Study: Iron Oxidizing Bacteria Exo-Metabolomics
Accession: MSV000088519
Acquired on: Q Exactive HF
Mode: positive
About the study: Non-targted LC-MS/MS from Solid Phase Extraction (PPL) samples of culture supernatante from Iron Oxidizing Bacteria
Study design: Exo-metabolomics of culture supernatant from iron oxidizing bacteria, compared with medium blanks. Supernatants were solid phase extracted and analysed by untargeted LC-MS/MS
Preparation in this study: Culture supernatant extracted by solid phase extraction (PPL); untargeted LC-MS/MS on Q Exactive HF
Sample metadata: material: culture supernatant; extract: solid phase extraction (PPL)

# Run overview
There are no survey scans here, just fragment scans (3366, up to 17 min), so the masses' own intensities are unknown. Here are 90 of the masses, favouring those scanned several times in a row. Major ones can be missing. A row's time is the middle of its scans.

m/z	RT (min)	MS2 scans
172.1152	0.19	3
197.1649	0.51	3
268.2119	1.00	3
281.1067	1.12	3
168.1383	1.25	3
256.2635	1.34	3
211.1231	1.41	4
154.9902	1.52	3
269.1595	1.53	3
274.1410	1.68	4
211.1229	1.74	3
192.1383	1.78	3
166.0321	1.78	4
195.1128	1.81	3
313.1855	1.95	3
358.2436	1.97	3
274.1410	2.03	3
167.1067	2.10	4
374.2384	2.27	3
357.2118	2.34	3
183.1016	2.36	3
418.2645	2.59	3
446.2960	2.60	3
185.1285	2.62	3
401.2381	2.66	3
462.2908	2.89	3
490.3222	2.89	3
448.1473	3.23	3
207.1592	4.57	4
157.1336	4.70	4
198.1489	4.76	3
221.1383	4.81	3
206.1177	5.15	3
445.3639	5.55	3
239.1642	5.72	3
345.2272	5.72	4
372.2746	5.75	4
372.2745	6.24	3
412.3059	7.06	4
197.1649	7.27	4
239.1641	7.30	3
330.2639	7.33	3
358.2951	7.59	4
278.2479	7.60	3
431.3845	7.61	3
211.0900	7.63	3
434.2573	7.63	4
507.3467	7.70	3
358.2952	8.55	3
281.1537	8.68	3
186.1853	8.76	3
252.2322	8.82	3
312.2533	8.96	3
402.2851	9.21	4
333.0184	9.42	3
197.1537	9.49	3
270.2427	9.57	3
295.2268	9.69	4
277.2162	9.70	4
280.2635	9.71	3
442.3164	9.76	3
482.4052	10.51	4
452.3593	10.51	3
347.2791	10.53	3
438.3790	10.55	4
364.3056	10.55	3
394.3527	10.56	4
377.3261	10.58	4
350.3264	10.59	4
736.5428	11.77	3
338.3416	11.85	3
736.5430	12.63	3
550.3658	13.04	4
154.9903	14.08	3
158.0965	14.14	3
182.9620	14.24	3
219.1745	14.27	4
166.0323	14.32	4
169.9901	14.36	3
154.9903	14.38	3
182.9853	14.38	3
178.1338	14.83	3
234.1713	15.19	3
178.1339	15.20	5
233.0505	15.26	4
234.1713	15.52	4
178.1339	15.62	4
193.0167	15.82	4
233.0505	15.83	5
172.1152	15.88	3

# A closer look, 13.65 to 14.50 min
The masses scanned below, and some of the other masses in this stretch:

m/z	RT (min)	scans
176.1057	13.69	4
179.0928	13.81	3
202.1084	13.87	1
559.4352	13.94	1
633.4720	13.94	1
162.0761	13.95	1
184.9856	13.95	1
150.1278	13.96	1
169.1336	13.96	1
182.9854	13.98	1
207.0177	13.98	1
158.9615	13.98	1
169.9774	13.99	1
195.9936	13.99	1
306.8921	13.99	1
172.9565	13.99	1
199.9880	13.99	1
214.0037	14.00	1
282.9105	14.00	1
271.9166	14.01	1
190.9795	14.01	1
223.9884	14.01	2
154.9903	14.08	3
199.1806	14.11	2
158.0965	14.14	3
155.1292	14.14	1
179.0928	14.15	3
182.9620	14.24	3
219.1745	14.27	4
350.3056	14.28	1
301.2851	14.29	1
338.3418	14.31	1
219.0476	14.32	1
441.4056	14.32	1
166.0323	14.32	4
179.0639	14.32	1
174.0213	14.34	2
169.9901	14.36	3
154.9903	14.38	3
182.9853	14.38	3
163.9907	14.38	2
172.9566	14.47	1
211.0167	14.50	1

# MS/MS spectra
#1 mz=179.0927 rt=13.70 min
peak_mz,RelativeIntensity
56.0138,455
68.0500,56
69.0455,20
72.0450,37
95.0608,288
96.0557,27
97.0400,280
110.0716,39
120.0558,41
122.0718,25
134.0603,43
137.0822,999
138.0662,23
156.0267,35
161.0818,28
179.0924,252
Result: Ion C8H11N4O+, likely [M+H]+ of C8H10N4O; structure open.
Ranked candidates for C8H10N4O [M+H]+:
- 0.11 5-methyl-3-[(4-methylpyrazol-1-yl)methyl]-1,2,4-oxadiazole, Cc1cnn(Cc2noc(C)n2)c1
- 0.05 5-methyl-3-[(5-methylpyrazol-1-yl)methyl]-1,2,4-oxadiazole, Cc1nc(Cn2nccc2C)no1
- 0.04 5-methyl-3-[(3-methylpyrazol-1-yl)methyl]-1,2,4-oxadiazole, Cc1ccn(Cc2noc(C)n2)n1
- 0.80 not listed
Peak assignments:
- 56.0138 C2H2NO+
- 68.0500 C4H6N+
- 95.0608 C5H7N2+
- 97.0400 C4H5N2O+
- 120.0558 C6H6N3+
- 137.0822 C6H9N4+
- 179.0924 C8H11N4O+ precursor

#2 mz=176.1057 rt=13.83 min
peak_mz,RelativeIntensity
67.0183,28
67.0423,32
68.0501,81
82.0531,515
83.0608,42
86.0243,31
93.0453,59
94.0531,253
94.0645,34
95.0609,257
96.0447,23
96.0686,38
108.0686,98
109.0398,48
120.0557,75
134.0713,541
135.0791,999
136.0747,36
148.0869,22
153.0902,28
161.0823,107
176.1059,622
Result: Low-mass fragments fit 161.0823 C8H9N4+, 134.0713 C7H8N3+, 120.0557 C6H6N3+, 68.0501 C4H6N+. No formula scored well. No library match.

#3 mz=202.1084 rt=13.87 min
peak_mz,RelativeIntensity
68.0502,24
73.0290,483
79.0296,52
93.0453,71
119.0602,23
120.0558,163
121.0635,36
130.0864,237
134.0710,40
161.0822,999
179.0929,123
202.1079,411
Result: Tentative composition C10H12N5+. The call may need more than this one scan.
Peak assignments:
- 79.0296 C4H3N2+
- 93.0453 C5H5N2+
- 120.0558 C6H6N3+
- 134.0710 C7H8N3+
- 161.0822 C8H9N4+
- 202.1079 C10H12N5+ precursor

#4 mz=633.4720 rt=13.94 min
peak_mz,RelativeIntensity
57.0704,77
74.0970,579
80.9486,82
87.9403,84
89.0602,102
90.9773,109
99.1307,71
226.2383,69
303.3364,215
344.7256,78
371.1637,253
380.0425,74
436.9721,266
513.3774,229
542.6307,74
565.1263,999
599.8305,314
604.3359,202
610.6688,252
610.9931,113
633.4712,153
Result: Low-mass fragments fit 89.0602 C4H9O2+, 74.0970 C4H12N+, 57.0704 C4H9+. No formula scored well. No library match.

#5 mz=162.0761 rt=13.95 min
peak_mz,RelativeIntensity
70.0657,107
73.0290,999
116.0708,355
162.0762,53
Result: Ion formula C6H12NO4+; adduct and structure open.
Peak assignments:
- 70.0657 C4H8N+
- 73.0290 C3H5O2+
- 116.0708 C5H10NO2+
- 162.0762 C6H12NO4+ precursor

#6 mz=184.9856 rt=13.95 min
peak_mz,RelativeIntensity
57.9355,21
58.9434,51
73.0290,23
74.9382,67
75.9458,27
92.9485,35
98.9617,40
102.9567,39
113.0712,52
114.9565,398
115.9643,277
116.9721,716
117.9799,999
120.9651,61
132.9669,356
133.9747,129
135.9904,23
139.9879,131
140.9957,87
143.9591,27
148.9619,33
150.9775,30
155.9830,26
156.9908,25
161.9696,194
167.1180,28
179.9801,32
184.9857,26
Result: Reads as inorganic or metal-containing ion.

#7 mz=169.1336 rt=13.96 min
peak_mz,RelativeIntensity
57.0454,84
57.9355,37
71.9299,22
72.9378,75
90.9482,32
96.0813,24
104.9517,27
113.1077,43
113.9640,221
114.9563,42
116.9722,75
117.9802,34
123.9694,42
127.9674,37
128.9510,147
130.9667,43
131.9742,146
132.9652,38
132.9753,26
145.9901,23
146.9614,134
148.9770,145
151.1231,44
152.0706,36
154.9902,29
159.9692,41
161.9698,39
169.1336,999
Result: Neutral losses: H2O to 151.1231. Low-mass fragments fit 151.1231 C9H15N2+, 113.1077 C6H13N2+, 96.0813 C6H10N+. No formula scored well. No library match.

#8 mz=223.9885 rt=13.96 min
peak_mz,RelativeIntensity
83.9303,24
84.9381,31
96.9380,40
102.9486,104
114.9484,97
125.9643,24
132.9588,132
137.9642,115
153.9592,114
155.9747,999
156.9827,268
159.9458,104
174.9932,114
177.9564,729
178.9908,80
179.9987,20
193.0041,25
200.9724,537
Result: Reads as inorganic or metal-containing ion.

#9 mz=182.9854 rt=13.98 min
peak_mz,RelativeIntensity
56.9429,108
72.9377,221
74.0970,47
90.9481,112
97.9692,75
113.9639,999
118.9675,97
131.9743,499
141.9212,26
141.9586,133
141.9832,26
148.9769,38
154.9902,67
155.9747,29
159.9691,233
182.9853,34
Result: Reads as inorganic or metal-containing ion.

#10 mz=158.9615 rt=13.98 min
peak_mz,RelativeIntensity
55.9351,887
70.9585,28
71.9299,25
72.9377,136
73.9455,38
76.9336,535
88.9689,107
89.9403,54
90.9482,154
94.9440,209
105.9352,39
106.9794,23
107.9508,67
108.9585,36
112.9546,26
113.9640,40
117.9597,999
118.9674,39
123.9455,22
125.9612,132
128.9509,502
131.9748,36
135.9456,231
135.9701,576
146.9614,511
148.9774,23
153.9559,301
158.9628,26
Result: Reads as salt cluster ion.

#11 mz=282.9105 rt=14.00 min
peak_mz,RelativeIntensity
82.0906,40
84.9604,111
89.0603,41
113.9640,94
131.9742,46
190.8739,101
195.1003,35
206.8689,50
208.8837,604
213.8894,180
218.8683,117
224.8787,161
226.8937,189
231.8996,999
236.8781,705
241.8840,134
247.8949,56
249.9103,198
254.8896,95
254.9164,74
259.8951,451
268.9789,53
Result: Reads as inorganic or metal-containing ion.

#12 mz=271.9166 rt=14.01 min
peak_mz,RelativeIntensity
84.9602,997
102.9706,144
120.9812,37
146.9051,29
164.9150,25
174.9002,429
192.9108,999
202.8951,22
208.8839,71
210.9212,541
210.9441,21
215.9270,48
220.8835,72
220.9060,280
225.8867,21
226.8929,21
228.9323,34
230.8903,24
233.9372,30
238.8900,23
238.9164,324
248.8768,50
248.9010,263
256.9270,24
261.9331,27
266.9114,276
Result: Reads as inorganic or metal-containing ion.

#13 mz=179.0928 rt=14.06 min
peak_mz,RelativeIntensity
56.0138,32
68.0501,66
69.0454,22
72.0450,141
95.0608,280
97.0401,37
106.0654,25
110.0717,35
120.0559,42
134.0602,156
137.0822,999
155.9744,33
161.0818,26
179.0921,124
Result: Ion formula C8H11N4O+; adduct and structure open.
Peak assignments:
- 68.0501 C4H6N+
- 72.0450 C3H6NO+
- 95.0608 C5H7N2+
- 120.0559 C6H6N3+
- 137.0822 C6H9N4+
- 179.0921 C8H11N4O+ precursor

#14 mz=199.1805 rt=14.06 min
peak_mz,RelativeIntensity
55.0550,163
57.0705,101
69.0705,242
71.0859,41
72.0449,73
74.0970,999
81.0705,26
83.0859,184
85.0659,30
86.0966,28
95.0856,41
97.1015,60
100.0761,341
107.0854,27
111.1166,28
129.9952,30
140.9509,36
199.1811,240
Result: Ion formula C11H23N2O+; adduct and structure open. Possibly formed in the source.
Peak assignments:
- 55.0550 C4H7+
- 57.0705 C4H9+
- 69.0705 C5H9+
- 71.0859 C5H11+
- 72.0449 C3H6NO+
- 74.0970 C4H12N+
- 83.0859 C6H11+
- 95.0856 C7H11+
- 97.1015 C7H13+
- 100.0761 C5H10NO+
- 199.1811 C11H23N2O+ precursor

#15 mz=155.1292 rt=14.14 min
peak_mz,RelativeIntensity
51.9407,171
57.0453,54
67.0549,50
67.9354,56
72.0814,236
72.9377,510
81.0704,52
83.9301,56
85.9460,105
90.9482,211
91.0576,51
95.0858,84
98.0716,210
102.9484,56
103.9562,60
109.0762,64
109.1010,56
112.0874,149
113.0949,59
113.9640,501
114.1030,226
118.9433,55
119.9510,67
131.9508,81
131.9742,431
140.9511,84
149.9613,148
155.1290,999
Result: Tentative composition C7H15N4+. The call may need more than this one scan. Some main peaks are unassigned, so the spectrum may be mixed.

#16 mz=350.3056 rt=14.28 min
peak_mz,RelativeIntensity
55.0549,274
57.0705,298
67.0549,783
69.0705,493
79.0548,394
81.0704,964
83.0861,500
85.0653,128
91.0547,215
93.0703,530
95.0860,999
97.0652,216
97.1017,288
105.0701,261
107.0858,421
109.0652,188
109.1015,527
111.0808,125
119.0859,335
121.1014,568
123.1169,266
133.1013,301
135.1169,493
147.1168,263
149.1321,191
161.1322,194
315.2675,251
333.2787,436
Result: Ion formula C22H40NO2+; adduct and structure open.
Peak assignments:
- 55.0549 C4H7+
- 57.0705 C4H9+
- 67.0549 C5H7+
- 69.0705 C5H9+
- 79.0548 C6H7+
- 81.0704 C6H9+
- 83.0861 C6H11+
- 85.0653 C5H9O+
- 91.0547 C7H7+
- 93.0703 C7H9+
- 95.0860 C7H11+
- 97.0652 C6H9O+
- 97.1017 C7H13+
- 105.0701 C8H9+
- 107.0858 C8H11+
- 109.0652 C7H9O+
- 109.1015 C8H13+
- 111.0808 C7H11O+
- 119.0859 C9H11+
- 121.1014 C9H13+
- 123.1169 C9H15+
- 133.1013 C10H13+
- 135.1169 C10H15+
- 147.1168 C11H15+
- 149.1321 C11H17+
- 161.1322 C12H17+
- 333.2787 C22H37O2+

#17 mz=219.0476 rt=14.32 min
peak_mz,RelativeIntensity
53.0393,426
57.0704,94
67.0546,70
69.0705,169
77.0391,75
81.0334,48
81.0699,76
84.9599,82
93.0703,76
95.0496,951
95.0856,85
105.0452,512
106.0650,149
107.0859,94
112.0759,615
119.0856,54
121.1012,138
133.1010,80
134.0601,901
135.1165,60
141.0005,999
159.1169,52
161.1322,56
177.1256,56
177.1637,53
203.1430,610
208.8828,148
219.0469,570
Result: Likely Diphenylsulfone, O=S(=O)(c1ccccc1)c1ccccc1 (C12H10O2S, [M+H]+).

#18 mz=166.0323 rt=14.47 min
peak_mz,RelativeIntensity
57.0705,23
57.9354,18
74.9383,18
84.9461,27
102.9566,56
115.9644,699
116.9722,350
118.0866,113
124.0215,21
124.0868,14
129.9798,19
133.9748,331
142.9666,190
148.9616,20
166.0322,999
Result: Reads as inorganic or metal-containing ion.

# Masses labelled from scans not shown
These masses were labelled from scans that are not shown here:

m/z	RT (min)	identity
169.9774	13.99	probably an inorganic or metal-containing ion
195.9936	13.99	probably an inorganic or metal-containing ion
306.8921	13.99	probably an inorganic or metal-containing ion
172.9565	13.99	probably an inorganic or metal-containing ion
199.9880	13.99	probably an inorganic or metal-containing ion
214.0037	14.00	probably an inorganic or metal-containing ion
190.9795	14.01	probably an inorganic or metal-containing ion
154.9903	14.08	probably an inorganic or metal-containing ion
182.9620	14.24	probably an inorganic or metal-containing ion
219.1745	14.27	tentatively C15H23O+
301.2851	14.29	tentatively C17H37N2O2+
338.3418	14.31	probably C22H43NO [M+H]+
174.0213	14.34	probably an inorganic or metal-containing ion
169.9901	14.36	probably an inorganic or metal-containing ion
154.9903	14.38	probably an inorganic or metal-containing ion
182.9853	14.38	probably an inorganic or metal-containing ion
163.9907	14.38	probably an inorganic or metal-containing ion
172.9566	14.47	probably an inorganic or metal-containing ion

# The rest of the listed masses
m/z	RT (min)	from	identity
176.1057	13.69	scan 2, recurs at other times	unknown (perhaps background, or a peak's tail)
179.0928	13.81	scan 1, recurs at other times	probably C8H10N4O [M+H]+ (perhaps background, or a peak's tail)
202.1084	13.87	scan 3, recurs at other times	tentatively C10H12N5+ (perhaps background, or a peak's tail)
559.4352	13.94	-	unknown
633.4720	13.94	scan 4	unknown
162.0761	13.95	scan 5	C6H12NO4+
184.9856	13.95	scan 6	probably an inorganic or metal-containing ion
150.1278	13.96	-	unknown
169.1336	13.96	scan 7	unknown
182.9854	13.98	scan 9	probably an inorganic or metal-containing ion
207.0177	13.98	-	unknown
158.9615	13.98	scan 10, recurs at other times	probably a salt cluster ion (perhaps background, or a peak's tail)
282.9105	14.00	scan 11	probably an inorganic or metal-containing ion
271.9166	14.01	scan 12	probably an inorganic or metal-containing ion
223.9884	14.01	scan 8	probably an inorganic or metal-containing ion
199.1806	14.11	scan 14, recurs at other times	C11H23N2O+ (perhaps background, or a peak's tail)
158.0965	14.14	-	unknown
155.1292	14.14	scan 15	tentatively C7H15N4+ (the spectrum may be mixed)
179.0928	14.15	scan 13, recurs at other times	C8H11N4O+ (perhaps background, or a peak's tail)
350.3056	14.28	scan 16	C22H40NO2+
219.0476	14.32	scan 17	likely Diphenylsulfone, C12H10O2S [M+H]+, usually a lab contaminant
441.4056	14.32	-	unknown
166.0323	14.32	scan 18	probably an inorganic or metal-containing ion
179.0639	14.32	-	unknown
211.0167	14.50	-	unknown